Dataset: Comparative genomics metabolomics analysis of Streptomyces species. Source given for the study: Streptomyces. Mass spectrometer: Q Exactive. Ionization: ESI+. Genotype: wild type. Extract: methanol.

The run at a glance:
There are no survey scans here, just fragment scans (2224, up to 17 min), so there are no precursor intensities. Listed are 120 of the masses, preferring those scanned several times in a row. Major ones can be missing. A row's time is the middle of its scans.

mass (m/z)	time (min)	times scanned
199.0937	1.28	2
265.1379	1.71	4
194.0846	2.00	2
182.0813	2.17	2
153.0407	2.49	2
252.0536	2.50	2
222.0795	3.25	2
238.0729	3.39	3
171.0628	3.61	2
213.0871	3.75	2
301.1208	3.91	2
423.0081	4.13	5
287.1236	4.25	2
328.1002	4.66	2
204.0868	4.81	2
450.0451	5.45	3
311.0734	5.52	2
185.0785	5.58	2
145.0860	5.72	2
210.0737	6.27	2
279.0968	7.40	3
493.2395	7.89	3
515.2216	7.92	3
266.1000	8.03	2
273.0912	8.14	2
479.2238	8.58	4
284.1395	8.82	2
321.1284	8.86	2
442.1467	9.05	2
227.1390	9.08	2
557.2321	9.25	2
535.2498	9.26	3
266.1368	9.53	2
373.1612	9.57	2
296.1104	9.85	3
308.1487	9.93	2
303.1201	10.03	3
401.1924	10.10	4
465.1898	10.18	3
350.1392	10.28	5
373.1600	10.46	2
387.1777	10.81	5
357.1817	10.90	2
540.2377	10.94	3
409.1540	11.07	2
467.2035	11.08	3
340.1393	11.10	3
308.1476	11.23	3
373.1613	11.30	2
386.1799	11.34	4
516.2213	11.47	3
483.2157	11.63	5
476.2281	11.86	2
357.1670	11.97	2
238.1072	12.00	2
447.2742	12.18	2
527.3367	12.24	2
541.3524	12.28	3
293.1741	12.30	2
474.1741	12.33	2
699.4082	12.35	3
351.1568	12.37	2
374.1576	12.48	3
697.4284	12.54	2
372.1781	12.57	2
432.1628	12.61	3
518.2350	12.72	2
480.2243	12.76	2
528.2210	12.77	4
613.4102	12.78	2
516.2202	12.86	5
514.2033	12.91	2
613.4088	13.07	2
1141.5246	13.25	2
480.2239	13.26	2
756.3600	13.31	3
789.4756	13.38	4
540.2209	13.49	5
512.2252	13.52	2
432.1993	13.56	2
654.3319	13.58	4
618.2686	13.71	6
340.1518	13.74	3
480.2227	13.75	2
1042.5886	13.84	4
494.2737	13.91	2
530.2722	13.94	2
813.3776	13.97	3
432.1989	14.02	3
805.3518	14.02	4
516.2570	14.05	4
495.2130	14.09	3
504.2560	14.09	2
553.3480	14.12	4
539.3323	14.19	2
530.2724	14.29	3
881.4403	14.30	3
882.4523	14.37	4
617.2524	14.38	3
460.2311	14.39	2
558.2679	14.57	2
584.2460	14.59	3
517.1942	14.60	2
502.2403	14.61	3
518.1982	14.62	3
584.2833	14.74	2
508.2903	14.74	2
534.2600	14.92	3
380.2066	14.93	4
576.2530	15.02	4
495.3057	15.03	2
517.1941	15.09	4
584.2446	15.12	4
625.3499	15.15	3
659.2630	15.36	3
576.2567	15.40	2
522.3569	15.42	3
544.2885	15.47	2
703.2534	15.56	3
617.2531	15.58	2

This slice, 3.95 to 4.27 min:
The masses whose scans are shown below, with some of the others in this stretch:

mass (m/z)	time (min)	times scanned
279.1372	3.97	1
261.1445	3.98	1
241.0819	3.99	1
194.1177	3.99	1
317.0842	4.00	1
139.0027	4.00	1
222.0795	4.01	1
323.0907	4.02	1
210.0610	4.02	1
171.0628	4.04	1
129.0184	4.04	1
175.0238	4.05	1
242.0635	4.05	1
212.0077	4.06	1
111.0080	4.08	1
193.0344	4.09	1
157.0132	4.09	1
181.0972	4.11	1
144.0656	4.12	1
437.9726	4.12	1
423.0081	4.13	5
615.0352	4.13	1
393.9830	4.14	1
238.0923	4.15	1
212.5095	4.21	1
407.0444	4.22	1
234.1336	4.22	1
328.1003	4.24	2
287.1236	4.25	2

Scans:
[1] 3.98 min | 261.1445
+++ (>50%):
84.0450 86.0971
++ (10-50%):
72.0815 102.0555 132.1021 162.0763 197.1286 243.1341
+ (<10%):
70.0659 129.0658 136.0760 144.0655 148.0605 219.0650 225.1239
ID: Ion C11H21N2O5+, likely [M+H]+ of C11H20N2O5; structure open. Likely class: Carboxylic acids and derivatives.
Structure candidates for C11H20N2O5 [M+H]+, most likely first:
  glutamylisoleucine, CCC(C)C(NC(=O)C(N)CCC(=O)O)C(=O)O (43%)
  Glu-Leu, CC(C)CC(NC(=O)C(N)CCC(=O)O)C(=O)O (3%)
  gamma-Glu-Ile, CCC(C)C(NC(=O)CCC(N)C(=O)O)C(=O)O (3%)
  none of these (51%)
Peaks:
  72.0815: C4H10N+ (C7H11NO5 lost)
  84.0450: C4H6NO+ (C7H15NO4 lost)
  86.0971: C5H12N+ (C6H9NO5 lost)
  102.0555: C4H8NO2+ (C7H13NO3 lost)
  132.1021: C6H14NO2+ (C5H7NO3 lost)
  136.0760: C8H10NO+
  144.0655: C6H10NO3+ (C5H11NO2 lost)
  148.0605: C5H10NO4+ (C6H11NO lost)
  162.0763: C6H12NO4+ (C5H9NO lost)
  197.1286: C10H17N2O2+ (CH2O2 + H2O lost)
  243.1341: C11H19N2O4+ (H2O lost)

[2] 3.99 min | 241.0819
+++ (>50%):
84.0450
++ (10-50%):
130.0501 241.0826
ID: Ion formula C10H13N2O5+; adduct and structure open. Likely class: Carboxylic acids and derivatives.
Structure candidates for C10H14N2O6 [M+H-H2O]+, most likely first:
  PyroGlu-Glu, O=C(O)CCC(NC(=O)C1CCC(=O)N1)C(=O)O (21%)
  O=C(O)CCC1N=C(O)C(CCC(=O)O)N=C1O (4%)
  NC(CCC(=O)O)C(=O)N1C(=O)CCC1C(=O)O (in silico) (3%)
  none of these (72%)
Peaks:
  84.0450: C4H6NO+ (C6H7NO4 lost)
  130.0501: C5H8NO3+ (C5H5NO2 lost)
  241.0826: C10H13N2O5+ (precursor)

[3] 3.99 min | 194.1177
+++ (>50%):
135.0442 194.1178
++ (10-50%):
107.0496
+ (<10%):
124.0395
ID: Ion formula C11H16NO2+; adduct and structure open.
Peaks:
  107.0496: C7H7O+ (C4H9NO lost)
  124.0395: C6H6NO2+ (C5H10 lost)
  135.0442: C8H7O2+ (C3H9N lost)
  194.1178: C11H16NO2+ (precursor)

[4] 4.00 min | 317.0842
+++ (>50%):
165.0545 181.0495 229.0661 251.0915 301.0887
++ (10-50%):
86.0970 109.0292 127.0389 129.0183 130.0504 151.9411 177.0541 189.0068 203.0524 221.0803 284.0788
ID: Fragments with one fitting formula: 129.0183 C5H5O4+, 127.0389 C6H7O3+, 109.0292 C6H5O2+, 86.0970 C5H12N+. No formula scored well. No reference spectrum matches.

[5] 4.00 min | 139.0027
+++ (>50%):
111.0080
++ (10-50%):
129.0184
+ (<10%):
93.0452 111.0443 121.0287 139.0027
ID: Ion formula C6H3O4+; adduct and structure open.
Peaks:
  111.0080: C5H3O3+ (CO lost)
  139.0027: C6H3O4+ (precursor)

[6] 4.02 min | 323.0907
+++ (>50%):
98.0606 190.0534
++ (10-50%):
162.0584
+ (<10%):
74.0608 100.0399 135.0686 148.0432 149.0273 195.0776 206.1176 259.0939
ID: Ion C11H19N2O7S+, likely [M+H]+ of C11H18N2O7S; structure open. Likely class: Carboxylic acids and derivatives.
Structure candidates for C11H18N2O7S [M+H]+, most likely first:
  CC(=O)NC(CCS(C)=O)C(=O)NC(CC(=O)O)C(=O)O (in silico) (16%)
  none of these (84%)
Peaks:
  74.0608: C3H8NO+
  98.0606: C5H8NO+
  100.0399: C4H6NO2+
  148.0432: C5H10NO2S+ (C6H9NO5 lost)
  162.0584: C6H12NO2S+ (C5H7NO5 lost)
  190.0534: C7H12NO3S+ (C4H7NO4 lost)
  259.0939: C10H15N2O6+ (CH4OS lost)

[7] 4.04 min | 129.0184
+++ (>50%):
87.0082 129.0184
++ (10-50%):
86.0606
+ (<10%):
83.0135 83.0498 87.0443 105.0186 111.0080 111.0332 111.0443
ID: Ion formula C5H5O4+; adduct and structure open. May be an in-source fragment.
Peaks:
  83.0135: C4H3O2+ (CH2O2 lost)
  87.0082: C3H3O3+ (C2H2O lost)
  111.0080: C5H3O3+ (H2O lost)
  129.0184: C5H5O4+ (precursor)

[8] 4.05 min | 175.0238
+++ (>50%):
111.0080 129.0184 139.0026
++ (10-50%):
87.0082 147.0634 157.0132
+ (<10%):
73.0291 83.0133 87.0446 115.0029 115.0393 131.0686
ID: Ion formula C6H7O6+; adduct and structure open.
Peaks:
  73.0291: C3H5O2+ (C3H2O4 lost)
  87.0082: C3H3O3+ (C3H4O3 lost)
  111.0080: C5H3O3+ (CH2O2 + H2O lost)
  115.0029: C4H3O4+ (C2H4O2 lost)
  129.0184: C5H5O4+ (CH2O2 lost)
  157.0132: C6H5O5+ (H2O lost)

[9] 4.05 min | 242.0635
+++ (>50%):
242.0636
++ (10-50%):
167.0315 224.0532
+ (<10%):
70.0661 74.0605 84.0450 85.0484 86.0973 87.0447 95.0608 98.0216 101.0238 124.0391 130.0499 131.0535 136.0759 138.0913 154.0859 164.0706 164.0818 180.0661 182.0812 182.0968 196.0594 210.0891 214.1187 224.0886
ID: Ion C8H13NNaO6+, likely [M+Na]+ of C8H13NO6; structure open. Likely class: Carboxylic acids and derivatives.
Peaks:
  84.0450: C4H6NO+ (C4H7NaO5 lost)
  86.0973: C5H12N+ (C3HNaO6 lost)
  98.0216: C2H5NNaO2+ (C6H8O4 lost)
  124.0391: C6H6NO2+
  167.0315: C6H8NaO4+ (C2H5NO2 lost)
  196.0594: C7H11NNaO4+ (CH2O2 lost)
  224.0532: C8H11NNaO5+ (H2O lost)
  242.0636: C8H13NNaO6+ (precursor)

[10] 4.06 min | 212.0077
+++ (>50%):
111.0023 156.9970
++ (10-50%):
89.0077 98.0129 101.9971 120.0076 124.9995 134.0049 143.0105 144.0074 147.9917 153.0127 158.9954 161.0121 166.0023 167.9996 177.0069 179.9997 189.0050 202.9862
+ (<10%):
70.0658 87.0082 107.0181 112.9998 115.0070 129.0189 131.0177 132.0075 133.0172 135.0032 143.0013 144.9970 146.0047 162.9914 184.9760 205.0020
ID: Precursor loses CH2O2 to 166.0023, CH2O2 + H2O to 147.9917. No formula scored well. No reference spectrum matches.

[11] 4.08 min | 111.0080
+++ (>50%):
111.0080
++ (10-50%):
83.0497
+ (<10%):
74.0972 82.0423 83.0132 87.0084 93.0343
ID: Ion formula C5H3O3+; adduct and structure open. May be an in-source fragment.

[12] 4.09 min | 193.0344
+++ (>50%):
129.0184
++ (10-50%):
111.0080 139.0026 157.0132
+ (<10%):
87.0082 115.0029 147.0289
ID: [M+H]+, C6H8O7, O=C(O)CC(O)(CC(=O)O)C(=O)O, Citric acid [level 2]. Compound class: Organic acids and derivatives / Carboxylic acids and derivatives.
Peaks:
  87.0082: C3H3O3+ (C3H6O4 lost)
  111.0080: C5H3O3+
  115.0029: C4H3O4+ (C2H6O3 lost)
  129.0184: C5H5O4+ (CH2O2 + H2O lost)
  147.0289: C5H7O5+ (CH2O2 lost)
  157.0132: C6H5O5+ (2 H2O lost)

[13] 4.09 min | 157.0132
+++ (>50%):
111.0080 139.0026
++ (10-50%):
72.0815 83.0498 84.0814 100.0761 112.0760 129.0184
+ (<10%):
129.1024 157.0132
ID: Appears at about the same time as scan 12, and the two masses fit one molecule, C6H8O7, as [M+H]+ there and [M+H-2H2O]+ here. From this scan alone: Precursor loses H2O to 139.0026, CO to 129.0184, CH2O2 to 111.0080. Fragments with one fitting formula: 129.0184 C5H5O4+, 111.0080 C5H3O3+. No formula scored well. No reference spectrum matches.

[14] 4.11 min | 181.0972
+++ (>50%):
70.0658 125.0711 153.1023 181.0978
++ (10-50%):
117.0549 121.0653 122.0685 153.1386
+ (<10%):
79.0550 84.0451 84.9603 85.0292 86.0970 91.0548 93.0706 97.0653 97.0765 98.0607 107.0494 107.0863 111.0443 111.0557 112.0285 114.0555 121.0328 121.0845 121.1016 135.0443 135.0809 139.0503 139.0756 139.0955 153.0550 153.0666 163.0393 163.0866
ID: Ion formula C9H13N2O2+; adduct and structure open.
Peaks:
  70.0658: C4H8N+ (C5H5NO2 lost)
  79.0550: C6H7+ (C3H6N2O2 lost)
  84.0451: C4H6NO+ (C5H7NO lost)
  91.0548: C7H7+ (C2H6N2O2 lost)
  93.0706: C7H9+ (C2H4N2O2 lost)
  97.0765: C5H9N2+ (C4H4O2 lost)
  98.0607: C5H8NO+ (C4H5NO lost)
  107.0494: C7H7O+ (C2H6N2O lost)
  107.0863: C8H11+ (CH2N2O2 lost)
  111.0557: C5H7N2O+ (C4H6O lost)
  121.0653: C8H9O+ (CH4N2O lost)
  125.0711: C6H9N2O+ (C3H4O lost)
  135.0443: C8H7O2+ (CH6N2 lost)
  139.0503: C6H7N2O2+ (C3H6 lost)
  153.1023: C8H13N2O+ (CO lost)
  163.0866: C9H11N2O+ (H2O lost)
  181.0978: C9H13N2O2+ (precursor)

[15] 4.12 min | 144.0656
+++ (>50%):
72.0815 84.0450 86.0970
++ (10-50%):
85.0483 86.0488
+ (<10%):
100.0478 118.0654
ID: Ion formula C6H10NO3+; adduct and structure open.
Peaks:
  72.0815: C4H10N+ (C2O3 lost)
  84.0450: C4H6NO+ (C2H4O2 lost)

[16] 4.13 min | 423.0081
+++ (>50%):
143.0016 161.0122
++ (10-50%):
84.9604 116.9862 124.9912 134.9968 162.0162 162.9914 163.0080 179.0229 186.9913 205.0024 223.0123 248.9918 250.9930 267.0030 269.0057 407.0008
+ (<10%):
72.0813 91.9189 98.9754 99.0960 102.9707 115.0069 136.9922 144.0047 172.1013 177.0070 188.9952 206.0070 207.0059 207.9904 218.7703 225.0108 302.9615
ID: Reads as metal adduct ion.

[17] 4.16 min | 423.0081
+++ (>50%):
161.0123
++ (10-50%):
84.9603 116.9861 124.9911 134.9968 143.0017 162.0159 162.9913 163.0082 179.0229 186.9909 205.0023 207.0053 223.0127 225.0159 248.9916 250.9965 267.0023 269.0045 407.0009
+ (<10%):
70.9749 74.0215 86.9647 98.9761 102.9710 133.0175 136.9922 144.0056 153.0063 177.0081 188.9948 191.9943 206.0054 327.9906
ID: Reads as metal adduct ion.

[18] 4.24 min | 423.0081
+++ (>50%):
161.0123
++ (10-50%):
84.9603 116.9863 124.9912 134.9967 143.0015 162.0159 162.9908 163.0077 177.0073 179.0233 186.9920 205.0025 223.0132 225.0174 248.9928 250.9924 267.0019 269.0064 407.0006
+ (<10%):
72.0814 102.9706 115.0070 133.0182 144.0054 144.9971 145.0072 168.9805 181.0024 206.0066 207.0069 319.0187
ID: Reads as metal adduct ion.

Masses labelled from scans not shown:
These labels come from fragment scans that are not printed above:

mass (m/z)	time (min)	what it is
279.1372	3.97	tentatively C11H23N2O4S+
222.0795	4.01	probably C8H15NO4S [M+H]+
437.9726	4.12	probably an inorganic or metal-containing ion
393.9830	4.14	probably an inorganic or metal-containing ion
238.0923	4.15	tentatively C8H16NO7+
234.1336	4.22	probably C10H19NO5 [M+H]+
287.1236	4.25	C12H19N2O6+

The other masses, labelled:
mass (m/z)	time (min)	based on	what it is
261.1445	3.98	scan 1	probably C11H20N2O5 [M+H]+
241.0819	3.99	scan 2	C10H13N2O5+
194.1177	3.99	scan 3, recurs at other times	C11H16NO2+ (perhaps background, or a peak's tail)
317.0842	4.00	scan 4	not assigned
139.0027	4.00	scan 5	C6H3O4+
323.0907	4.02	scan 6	probably C11H18N2O7S [M+H]+
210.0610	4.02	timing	probably [M+NH4]+ of the molecule that gives 193.0344 (putatively Citric acid)
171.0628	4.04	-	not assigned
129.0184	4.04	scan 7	probably C5H5O4+
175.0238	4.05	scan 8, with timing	probably [M+H-H2O]+ of the molecule that gives 193.0344 (putatively Citric acid)
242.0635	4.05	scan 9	probably C8H13NO6 [M+Na]+
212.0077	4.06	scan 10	not assigned
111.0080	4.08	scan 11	probably C5H3O3+
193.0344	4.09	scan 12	putatively Citric acid, C6H8O7 [M+H]+
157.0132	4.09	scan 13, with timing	probably [M+H-2H2O]+ of the molecule that gives 193.0344 (putatively Citric acid)
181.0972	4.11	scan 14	C9H13N2O2+
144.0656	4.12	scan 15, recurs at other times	C6H10NO3+ (perhaps background, or a peak's tail)
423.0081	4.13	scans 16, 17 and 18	probably a metal adduct ion
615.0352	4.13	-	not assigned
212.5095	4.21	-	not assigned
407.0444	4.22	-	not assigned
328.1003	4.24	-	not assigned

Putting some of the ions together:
- At 4.09 min, 4 masses probably come from one molecule, putatively Citric acid (C6H8O7): 193.0344 [M+H]+, 210.0610 [M+NH4]+, 175.0238 [M+H-H2O]+ and 157.0132 [M+H-2H2O]+.